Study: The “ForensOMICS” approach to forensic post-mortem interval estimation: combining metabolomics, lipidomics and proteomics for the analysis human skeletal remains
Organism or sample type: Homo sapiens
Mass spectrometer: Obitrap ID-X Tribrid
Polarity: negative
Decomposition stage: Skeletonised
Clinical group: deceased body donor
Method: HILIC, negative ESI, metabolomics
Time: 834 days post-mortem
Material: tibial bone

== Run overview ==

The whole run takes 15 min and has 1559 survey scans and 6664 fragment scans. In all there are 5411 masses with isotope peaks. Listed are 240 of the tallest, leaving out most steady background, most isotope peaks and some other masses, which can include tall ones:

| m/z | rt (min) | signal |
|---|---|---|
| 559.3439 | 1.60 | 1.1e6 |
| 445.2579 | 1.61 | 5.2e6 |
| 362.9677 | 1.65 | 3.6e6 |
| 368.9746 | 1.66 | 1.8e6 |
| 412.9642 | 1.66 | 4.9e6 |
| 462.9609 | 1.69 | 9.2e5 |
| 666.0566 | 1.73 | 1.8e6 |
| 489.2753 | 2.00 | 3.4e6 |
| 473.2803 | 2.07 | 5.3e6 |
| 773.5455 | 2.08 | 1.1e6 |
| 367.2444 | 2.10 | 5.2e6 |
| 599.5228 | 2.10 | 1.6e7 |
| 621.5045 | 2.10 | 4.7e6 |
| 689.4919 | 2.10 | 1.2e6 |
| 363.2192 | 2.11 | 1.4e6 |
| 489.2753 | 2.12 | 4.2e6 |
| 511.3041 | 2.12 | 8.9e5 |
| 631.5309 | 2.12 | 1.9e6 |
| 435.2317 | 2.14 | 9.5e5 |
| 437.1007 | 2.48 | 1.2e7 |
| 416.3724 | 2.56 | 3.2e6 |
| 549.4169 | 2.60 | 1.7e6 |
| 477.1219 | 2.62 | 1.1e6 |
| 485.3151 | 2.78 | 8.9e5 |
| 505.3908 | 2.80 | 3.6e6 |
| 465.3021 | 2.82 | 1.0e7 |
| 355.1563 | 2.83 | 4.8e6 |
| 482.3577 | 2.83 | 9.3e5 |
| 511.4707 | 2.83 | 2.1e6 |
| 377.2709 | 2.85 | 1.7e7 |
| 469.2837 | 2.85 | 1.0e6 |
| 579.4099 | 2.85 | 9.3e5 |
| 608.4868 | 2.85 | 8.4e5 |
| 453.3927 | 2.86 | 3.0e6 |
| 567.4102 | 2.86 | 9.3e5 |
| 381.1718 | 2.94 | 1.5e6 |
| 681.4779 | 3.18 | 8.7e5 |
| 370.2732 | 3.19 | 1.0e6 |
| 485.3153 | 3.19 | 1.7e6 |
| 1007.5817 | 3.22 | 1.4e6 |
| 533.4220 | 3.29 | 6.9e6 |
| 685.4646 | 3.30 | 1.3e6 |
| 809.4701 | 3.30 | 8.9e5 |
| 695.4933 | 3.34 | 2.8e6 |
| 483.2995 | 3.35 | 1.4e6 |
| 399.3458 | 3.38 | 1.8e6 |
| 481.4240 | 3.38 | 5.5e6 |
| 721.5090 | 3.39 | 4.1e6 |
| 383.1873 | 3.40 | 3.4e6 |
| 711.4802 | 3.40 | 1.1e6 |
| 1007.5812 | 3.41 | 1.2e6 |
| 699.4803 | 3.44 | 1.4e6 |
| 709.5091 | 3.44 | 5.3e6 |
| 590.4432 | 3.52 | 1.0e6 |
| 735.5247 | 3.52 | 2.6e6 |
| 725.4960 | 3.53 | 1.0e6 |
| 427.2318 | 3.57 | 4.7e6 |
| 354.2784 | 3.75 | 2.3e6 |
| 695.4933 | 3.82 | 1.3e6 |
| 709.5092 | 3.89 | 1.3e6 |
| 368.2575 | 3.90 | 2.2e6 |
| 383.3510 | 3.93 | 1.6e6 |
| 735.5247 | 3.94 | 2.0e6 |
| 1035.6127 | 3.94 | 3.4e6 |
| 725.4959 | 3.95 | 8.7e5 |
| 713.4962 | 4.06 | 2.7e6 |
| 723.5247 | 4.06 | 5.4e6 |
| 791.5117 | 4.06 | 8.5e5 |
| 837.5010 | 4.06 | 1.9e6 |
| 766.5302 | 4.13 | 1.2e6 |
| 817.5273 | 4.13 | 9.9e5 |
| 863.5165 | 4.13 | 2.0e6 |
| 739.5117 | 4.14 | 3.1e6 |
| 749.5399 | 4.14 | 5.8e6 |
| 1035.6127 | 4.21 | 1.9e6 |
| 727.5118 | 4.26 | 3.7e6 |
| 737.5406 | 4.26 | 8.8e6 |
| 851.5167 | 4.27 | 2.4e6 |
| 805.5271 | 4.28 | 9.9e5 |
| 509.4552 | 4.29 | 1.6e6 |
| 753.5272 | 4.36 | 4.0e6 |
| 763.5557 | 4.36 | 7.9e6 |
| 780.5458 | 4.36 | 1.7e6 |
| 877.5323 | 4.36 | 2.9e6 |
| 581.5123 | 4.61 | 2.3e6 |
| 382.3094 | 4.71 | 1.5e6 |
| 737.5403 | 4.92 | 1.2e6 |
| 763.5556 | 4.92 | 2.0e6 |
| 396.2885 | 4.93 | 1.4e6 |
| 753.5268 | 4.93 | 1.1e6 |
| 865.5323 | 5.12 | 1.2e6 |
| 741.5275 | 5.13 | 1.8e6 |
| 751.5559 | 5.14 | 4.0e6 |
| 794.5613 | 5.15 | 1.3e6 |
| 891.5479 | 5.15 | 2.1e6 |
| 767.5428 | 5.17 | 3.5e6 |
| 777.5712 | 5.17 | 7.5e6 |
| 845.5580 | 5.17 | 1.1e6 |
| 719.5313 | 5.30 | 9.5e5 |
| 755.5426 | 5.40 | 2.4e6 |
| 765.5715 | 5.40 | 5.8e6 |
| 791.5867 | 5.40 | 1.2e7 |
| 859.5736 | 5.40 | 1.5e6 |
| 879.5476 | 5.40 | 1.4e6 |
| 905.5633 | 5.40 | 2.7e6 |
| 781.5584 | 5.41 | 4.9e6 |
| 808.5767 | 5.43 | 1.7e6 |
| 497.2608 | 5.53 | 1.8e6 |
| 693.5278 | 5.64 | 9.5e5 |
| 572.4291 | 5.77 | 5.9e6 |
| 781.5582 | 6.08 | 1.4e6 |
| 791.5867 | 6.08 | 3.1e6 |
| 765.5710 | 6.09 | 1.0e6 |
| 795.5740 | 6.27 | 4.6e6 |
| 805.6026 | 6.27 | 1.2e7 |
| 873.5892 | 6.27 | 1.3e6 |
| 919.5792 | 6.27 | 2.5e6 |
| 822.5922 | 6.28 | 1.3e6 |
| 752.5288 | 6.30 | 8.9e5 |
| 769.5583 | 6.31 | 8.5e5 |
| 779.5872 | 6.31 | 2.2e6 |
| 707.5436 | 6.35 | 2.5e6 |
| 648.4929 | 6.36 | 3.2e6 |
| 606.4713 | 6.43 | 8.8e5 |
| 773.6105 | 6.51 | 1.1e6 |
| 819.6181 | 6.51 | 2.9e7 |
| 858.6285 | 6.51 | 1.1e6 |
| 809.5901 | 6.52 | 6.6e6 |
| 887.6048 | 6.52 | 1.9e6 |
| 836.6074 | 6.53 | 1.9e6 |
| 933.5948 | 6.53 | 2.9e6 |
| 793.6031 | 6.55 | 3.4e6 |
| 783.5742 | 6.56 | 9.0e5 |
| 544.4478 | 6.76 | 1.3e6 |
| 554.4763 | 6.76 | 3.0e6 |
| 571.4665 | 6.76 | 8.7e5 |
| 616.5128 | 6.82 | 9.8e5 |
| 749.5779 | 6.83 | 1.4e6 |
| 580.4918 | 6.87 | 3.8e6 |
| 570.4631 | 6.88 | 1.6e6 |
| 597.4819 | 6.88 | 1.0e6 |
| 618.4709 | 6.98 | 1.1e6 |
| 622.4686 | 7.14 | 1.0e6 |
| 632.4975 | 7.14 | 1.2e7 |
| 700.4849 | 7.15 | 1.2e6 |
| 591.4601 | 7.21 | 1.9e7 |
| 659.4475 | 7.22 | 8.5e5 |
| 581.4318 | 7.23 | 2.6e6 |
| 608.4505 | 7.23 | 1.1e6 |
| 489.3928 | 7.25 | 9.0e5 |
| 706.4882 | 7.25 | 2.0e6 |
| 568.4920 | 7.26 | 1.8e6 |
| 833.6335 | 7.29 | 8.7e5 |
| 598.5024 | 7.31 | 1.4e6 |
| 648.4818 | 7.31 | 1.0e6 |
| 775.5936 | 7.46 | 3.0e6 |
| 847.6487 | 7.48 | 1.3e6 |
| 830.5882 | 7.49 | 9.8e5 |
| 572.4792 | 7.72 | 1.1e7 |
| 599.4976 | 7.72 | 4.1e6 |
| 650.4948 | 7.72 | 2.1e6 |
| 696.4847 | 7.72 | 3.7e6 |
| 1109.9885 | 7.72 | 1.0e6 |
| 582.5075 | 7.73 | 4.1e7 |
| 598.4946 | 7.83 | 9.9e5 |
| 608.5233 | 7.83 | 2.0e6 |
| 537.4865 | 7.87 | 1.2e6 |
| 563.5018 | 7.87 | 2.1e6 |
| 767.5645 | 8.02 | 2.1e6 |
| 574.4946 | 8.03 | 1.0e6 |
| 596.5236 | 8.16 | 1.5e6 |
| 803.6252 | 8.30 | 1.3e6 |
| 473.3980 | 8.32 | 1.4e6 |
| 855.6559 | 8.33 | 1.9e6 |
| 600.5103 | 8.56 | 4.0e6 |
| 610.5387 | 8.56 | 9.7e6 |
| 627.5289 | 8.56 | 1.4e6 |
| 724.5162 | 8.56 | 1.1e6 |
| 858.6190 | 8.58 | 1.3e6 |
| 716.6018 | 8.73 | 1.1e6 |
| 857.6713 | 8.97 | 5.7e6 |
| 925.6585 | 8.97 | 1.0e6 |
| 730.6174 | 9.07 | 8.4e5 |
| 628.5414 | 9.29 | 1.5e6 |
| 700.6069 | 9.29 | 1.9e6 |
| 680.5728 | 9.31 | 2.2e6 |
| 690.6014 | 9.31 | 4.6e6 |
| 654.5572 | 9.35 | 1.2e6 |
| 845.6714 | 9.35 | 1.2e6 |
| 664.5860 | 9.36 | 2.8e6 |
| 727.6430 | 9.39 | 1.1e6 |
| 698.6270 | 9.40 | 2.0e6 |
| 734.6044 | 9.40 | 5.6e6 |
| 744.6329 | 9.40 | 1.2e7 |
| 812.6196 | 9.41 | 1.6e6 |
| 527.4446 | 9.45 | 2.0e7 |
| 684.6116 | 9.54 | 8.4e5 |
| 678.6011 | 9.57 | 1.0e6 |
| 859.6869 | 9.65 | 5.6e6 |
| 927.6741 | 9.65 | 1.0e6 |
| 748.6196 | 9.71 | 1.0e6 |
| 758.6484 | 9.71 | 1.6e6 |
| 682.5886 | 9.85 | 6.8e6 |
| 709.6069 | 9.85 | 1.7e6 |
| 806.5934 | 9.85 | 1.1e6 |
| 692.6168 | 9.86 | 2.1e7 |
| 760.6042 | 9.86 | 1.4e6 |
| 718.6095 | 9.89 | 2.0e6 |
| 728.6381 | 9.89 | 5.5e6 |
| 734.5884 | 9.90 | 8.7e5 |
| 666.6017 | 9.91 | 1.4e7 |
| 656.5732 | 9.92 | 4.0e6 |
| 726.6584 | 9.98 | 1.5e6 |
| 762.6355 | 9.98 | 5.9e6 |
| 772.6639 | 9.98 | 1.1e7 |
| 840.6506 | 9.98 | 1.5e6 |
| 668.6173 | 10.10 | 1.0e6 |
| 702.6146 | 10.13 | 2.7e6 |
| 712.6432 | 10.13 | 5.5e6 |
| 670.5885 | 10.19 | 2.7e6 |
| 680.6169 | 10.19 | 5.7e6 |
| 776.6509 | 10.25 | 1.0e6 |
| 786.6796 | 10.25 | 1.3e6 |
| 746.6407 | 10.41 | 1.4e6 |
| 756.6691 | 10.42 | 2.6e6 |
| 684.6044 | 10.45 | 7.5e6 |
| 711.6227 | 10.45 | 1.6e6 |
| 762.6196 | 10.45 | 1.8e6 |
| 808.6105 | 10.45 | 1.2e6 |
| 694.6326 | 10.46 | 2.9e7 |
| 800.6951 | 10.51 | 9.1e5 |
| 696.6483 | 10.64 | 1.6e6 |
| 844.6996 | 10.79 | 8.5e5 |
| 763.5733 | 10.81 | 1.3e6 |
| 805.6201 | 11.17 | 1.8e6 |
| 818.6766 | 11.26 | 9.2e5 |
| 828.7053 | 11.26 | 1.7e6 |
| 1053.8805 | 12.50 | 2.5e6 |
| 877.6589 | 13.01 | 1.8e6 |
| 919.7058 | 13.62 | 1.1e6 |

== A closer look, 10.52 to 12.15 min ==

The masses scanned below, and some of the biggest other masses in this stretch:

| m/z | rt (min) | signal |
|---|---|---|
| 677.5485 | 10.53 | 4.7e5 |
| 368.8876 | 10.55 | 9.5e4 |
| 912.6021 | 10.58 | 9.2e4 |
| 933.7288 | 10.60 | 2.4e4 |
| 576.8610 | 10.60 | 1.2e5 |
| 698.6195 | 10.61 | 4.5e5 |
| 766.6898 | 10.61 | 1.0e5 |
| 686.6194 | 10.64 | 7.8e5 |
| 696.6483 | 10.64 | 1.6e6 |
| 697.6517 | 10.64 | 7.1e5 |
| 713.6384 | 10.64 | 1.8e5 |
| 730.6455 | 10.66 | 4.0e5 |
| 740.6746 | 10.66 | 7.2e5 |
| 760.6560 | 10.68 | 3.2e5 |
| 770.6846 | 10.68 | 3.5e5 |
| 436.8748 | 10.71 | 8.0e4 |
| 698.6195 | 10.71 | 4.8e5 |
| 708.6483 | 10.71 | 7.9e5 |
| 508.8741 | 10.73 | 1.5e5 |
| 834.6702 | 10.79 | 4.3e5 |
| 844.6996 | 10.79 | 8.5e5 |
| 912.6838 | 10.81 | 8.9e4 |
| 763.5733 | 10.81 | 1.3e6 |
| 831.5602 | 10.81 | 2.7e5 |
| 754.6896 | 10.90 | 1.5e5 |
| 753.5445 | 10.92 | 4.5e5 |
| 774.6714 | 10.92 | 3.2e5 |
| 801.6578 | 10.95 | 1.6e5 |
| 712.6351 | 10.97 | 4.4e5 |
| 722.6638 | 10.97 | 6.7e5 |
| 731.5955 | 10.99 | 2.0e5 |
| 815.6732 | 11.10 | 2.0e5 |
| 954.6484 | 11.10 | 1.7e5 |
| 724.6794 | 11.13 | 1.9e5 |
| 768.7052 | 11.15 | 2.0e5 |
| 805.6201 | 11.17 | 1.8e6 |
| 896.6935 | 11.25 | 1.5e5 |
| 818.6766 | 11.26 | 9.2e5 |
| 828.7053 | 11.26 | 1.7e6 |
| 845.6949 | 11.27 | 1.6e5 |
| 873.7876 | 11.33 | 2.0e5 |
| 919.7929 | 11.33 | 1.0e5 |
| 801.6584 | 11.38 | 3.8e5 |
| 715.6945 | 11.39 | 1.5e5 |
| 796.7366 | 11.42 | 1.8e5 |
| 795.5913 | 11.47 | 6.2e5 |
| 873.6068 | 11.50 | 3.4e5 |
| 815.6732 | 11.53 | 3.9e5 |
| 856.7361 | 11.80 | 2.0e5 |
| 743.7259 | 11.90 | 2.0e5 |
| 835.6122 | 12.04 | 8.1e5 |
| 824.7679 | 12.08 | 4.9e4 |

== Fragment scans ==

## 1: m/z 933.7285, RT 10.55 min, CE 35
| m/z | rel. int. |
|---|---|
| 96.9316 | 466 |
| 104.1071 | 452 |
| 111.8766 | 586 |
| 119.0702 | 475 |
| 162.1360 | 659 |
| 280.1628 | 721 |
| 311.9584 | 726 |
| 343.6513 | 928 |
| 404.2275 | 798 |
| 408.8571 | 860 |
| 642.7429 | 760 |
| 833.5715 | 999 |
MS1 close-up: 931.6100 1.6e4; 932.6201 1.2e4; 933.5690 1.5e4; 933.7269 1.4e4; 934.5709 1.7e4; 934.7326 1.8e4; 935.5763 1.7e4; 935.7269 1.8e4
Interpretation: Best ion formula, uncertain: C56H101O10-. A better scan would help confirm this. Much of the strong signal is not assigned to this ion. The spectrum may be mixed.

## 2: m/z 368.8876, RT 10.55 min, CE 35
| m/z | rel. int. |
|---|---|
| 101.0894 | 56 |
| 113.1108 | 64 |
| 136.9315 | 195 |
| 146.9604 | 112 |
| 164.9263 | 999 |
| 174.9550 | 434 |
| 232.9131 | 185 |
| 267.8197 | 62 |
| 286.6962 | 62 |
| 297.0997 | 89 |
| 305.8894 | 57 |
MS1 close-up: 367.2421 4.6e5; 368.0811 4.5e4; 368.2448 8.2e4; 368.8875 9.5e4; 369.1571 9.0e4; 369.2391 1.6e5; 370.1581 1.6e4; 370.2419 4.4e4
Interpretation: Likely inorganic or metal-containing ion. Confidence 0.80. The spectrum may be mixed.

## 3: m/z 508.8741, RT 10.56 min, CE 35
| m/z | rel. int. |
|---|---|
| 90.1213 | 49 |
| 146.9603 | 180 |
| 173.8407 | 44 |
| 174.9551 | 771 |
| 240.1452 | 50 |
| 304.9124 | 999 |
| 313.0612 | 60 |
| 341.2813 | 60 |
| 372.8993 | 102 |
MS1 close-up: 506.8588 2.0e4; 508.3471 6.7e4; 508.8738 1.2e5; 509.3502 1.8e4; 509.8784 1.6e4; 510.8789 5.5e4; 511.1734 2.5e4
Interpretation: Likely inorganic or metal-containing ion. Confidence 0.80.

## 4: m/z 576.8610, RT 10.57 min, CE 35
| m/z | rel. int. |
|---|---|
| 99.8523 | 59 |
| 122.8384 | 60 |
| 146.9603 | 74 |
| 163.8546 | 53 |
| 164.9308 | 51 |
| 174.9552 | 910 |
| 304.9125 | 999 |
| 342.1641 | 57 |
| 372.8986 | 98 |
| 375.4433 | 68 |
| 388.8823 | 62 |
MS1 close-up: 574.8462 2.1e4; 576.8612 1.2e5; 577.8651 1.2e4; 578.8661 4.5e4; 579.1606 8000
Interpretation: Likely inorganic or metal-containing ion. Confidence 0.80.

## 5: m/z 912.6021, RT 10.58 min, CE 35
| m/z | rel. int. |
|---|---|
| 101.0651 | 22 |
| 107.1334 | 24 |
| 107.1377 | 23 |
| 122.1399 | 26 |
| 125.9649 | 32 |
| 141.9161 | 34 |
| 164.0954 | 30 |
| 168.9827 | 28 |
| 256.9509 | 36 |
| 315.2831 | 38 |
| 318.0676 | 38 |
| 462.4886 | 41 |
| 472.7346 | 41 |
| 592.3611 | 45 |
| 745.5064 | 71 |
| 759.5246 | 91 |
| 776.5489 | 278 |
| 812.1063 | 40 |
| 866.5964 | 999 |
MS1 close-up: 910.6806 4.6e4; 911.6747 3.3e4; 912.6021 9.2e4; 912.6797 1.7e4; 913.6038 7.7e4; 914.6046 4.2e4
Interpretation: Best ion formula, uncertain: C49H87NO12P-. This ion alone may not settle the call.

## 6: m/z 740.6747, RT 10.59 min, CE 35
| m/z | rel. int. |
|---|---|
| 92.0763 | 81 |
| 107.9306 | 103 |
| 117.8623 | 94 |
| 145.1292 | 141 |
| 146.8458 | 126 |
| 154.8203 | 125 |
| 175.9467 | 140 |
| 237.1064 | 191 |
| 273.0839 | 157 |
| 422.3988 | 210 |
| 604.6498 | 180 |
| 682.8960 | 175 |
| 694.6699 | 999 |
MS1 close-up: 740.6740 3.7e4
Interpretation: Best ion formula, uncertain: C45H90NO6-. Confidence 0.76. Likely class: Sphingolipids.
Peak formulas, by exact mass: 694.6699 C44H88NO4- (CH2O2 lost) | 422.3988 C27H52NO2-

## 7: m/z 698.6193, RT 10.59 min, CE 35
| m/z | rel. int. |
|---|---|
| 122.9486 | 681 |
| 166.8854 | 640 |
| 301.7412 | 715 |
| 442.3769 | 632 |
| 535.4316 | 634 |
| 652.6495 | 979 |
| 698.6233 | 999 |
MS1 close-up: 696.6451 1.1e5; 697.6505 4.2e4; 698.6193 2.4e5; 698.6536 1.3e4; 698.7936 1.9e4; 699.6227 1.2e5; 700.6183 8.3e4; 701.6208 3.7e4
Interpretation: Likely inorganic or metal-containing ion. Confidence 0.65.

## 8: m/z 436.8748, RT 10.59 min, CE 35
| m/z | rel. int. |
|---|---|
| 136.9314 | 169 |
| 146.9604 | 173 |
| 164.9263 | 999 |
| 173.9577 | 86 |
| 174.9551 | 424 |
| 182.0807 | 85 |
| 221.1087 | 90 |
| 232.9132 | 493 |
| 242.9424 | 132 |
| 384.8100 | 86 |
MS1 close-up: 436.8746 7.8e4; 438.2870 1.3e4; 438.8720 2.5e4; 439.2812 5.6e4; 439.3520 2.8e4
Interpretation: Likely inorganic or metal-containing ion. Confidence 0.80.

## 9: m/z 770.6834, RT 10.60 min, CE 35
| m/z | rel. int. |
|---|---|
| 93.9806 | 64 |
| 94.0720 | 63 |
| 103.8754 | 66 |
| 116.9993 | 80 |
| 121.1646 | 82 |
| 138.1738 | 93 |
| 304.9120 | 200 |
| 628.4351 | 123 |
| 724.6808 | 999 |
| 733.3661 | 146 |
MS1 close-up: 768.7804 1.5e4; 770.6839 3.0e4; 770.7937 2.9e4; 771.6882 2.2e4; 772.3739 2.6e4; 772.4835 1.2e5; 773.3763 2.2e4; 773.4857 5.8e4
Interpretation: Best ion formula, uncertain: C46H92NO7-. Confidence 0.55.
Peak formulas, by exact mass: 724.6808 C45H90NO5- (CH2O2 lost)

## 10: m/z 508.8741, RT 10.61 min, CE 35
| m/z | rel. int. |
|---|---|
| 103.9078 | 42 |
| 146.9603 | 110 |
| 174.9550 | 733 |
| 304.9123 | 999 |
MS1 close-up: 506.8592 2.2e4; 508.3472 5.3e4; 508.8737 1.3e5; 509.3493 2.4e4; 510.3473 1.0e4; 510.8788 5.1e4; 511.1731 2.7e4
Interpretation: Likely inorganic or metal-containing ion. Confidence 0.80.

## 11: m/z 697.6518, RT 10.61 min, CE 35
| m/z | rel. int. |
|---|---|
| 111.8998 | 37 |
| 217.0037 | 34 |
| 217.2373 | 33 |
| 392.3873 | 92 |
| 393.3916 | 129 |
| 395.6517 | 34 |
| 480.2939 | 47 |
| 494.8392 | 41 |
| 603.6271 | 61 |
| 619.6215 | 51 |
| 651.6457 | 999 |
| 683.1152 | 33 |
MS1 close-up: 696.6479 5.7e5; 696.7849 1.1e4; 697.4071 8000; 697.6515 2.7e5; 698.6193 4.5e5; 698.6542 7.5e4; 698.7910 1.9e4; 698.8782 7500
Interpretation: Composition C43H86NO5-; not identified further. Confidence 0.98. Likely class: Sphingolipids. What was isolated is the M+1 isotope of that ion.

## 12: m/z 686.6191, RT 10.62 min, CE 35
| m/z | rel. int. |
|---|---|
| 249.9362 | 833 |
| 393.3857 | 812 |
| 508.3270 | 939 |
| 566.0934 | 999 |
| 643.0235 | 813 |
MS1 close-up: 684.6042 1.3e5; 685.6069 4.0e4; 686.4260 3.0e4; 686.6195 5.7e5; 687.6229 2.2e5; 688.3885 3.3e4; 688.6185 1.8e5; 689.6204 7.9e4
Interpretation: Best ion formula, uncertain: C42H85ClNO3-. This ion alone may not settle the call. Much of the strong signal is not assigned to this ion.

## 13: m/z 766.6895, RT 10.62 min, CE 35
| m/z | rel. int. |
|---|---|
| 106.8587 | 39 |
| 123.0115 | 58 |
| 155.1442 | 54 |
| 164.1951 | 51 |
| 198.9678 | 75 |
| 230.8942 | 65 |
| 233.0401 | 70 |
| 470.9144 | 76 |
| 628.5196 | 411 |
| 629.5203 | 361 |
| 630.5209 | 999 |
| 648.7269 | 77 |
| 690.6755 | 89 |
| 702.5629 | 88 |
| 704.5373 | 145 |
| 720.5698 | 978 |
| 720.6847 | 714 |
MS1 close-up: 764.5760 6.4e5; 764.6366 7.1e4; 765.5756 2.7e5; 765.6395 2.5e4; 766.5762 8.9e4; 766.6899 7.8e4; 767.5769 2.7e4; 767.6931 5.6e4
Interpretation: Composition C47H92NO6-; not identified further. Much of the strong signal is not assigned to this ion. The spectrum may be mixed.

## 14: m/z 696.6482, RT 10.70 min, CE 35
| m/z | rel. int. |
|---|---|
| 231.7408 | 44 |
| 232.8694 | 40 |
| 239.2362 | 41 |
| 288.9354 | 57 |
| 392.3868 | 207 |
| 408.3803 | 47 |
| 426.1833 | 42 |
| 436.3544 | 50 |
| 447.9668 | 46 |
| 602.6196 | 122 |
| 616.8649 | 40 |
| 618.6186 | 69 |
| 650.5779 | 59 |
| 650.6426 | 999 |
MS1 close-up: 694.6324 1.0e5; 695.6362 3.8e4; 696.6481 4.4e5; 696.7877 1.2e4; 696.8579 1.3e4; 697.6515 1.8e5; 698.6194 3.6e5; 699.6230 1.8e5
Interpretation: Appears at about the same time as scan 12, and together they fit one molecule, C42H85NO3, as [M+Cl]- there and [M+HCOO]- here. Level 3: C42H85NO3 | [M+HCOO]- | Cer 42:0;O2 or isomer. Class: ceramide.
Peak formulas, by exact mass: 650.6426 C42H84NO3- (CH2O2 lost) | 618.6186 C41H80NO2- (C2H6O3 lost) | 602.6196 C41H80NO- (C2H6O4 lost) | 408.3803 C26H50NO2- | 392.3868 C26H50NO- | 239.2362 C16H31O-

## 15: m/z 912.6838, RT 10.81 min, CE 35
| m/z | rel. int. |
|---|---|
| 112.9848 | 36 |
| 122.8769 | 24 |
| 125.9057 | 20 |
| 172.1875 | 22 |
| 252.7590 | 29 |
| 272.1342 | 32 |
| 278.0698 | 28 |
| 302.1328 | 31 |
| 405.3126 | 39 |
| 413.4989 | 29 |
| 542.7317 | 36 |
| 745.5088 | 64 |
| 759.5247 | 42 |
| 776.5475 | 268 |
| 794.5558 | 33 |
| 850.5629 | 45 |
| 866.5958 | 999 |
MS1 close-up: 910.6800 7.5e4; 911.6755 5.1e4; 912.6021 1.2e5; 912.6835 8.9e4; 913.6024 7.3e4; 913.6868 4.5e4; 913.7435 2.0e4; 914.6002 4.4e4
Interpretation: Best ion formula, uncertain: C53H95NNaO9-. This ion alone may not settle the call. Much of the strong signal is not assigned to this ion. The spectrum may be mixed.

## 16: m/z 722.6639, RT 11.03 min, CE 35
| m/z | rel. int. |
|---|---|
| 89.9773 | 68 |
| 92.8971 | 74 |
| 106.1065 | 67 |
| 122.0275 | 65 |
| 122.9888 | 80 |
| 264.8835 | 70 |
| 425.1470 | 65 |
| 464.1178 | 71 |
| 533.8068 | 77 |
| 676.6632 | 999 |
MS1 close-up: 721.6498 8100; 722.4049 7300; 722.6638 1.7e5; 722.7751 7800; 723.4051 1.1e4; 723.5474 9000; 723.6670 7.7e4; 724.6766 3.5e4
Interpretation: Tentatively the lipid Cer 44:1;O2 (C44H87NO3, [M+HCOO]-). Confidence 0.69.
Peak formulas, by exact mass: 676.6632 C44H86NO3- (CH2O2 lost)

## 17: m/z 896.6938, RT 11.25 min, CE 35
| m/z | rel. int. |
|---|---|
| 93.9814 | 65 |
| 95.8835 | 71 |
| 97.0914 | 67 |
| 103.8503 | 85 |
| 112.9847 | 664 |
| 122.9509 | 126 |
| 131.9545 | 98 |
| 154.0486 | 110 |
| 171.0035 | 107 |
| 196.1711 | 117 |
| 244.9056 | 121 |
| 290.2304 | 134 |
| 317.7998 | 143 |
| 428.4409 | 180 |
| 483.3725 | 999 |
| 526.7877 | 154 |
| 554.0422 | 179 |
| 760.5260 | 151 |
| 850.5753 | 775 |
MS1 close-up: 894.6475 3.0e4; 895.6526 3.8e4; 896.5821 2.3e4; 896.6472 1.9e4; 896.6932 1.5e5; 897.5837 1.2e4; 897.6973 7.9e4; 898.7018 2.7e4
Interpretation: Best ion formula, uncertain: C53H95NNaO8-. This ion alone may not settle the call. Confidence 0.83.
Peak formulas, by exact mass: 290.2304 C15H32NO4- | 196.1711 C12H22NO- | 154.0486 C5H9NNaO3- | 112.9847 C2H2NaO4-

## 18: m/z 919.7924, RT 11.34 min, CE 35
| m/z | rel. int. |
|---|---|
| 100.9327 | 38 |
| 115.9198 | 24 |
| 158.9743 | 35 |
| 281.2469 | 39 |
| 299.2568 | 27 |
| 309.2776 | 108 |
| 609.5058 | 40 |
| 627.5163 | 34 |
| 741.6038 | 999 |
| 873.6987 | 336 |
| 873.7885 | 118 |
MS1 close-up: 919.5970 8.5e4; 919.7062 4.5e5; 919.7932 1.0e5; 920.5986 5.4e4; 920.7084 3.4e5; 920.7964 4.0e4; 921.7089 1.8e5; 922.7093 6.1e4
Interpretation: Best ion formula, uncertain: C57H107O8-. Much of the strong signal is not assigned to this ion. The spectrum may be mixed.

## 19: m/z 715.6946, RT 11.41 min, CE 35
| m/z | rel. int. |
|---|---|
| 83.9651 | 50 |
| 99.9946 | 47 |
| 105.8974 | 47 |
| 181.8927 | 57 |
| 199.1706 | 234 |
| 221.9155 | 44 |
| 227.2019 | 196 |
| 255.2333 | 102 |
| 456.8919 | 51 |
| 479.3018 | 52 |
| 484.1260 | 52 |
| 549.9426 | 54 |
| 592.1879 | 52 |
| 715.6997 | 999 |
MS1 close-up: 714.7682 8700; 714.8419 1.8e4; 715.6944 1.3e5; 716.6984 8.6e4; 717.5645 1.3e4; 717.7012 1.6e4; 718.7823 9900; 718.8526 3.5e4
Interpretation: Candidate ion formulas, none certain: C48H91O3- 0.19. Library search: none.

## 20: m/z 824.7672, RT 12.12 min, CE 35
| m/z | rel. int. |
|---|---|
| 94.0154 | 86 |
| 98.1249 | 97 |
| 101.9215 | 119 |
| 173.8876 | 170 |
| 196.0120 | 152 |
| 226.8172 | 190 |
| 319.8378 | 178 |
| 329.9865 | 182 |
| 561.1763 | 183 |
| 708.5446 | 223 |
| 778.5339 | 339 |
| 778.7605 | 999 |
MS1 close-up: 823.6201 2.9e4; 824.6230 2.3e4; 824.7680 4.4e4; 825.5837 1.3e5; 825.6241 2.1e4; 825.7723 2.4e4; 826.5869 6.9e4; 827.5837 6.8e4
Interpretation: Best ion formula, uncertain: C51H102NO6-. Much of the strong signal is not assigned to this ion.

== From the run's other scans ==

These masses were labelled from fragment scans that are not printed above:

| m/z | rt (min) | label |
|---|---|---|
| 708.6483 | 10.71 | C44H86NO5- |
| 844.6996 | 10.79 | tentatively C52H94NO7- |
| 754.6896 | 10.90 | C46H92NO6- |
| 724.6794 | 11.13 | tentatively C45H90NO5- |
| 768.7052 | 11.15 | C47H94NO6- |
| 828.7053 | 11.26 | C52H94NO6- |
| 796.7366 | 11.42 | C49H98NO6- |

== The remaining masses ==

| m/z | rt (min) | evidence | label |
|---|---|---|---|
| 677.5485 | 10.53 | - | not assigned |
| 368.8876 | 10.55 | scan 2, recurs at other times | probably an inorganic or metal-containing ion (perhaps background, or a peak's tail) |
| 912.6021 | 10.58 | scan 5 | tentatively C49H87NO12P- |
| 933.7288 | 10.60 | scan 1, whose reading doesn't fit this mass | not assigned |
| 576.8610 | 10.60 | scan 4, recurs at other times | probably an inorganic or metal-containing ion (perhaps background, or a peak's tail) |
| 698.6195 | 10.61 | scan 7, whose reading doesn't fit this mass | not assigned |
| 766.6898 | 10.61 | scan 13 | probably C47H92NO6- (the spectrum may be mixed) |
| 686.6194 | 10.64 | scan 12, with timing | probably [M+Cl]- of the molecule that gives 696.6483 (tentatively Cer 42:0;O2 or an isomer) |
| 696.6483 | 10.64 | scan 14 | tentatively Cer 42:0;O2 or an isomer, C42H85NO3 [M+HCOO]- |
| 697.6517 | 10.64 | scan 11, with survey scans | probably an isotope peak of 696.6483 |
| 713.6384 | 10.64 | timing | probably [M+NO3]- of the molecule that gives 696.6483 (tentatively Cer 42:0;O2 or an isomer) |
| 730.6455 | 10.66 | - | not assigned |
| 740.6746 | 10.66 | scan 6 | tentatively C45H90NO6- |
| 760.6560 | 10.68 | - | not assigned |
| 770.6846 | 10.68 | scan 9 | tentatively C46H92NO7- |
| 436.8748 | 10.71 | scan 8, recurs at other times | probably an inorganic or metal-containing ion (perhaps background, or a peak's tail) |
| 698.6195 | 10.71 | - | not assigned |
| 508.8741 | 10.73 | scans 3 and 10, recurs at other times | probably an inorganic or metal-containing ion (perhaps background, or a peak's tail) |
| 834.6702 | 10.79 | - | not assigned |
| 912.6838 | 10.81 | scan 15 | tentatively C53H95NNaO9- (the spectrum may be mixed) |
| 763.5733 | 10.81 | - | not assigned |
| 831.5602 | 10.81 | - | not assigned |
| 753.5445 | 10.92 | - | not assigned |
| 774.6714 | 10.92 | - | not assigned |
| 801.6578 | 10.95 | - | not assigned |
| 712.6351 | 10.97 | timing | probably [M+Cl]- of the molecule that gives 722.6638 (tentatively Cer 44:1;O2) |
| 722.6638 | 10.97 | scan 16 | tentatively Cer 44:1;O2, C44H87NO3 [M+HCOO]- |
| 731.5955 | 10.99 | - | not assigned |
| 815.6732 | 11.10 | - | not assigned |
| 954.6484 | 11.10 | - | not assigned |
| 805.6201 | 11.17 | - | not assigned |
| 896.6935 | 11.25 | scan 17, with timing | probably [M+HCOO+HCOONa]- of the molecule that gives 828.7053 (C51H93NO4) |
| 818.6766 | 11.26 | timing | probably [M+Cl]- of the molecule that gives 828.7053 (C51H93NO4) |
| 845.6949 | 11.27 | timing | probably [M+NO3]- of the molecule that gives 828.7053 (C51H93NO4) |
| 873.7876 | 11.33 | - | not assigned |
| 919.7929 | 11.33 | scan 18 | tentatively C57H107O8- (the spectrum may be mixed) |
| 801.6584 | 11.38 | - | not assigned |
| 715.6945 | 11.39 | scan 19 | not assigned |
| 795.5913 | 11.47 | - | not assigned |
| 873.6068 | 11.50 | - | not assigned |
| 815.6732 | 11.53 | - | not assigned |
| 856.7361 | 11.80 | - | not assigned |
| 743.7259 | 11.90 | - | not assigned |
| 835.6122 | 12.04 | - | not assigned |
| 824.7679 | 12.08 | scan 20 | tentatively C51H102NO6- (the spectrum may be mixed) |

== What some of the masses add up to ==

- At 10.64 min, 3 masses probably come from one molecule, tentatively Cer 42:0;O2 or an isomer (C42H85NO3): 696.6483 [M+HCOO]-, 686.6194 [M+Cl]- and 713.6384 [M+NO3]-.
- At 10.97 min, 2 masses probably come from one molecule, tentatively Cer 44:1;O2 (C44H87NO3): 722.6638 [M+HCOO]- and 712.6351 [M+Cl]-.
- At 11.26 min, 4 masses probably come from one molecule, C51H93NO4: 828.7053 [M+HCOO]-, 818.6766 [M+Cl]-, 845.6949 [M+NO3]- and 896.6935 [M+HCOO+HCOONa]-.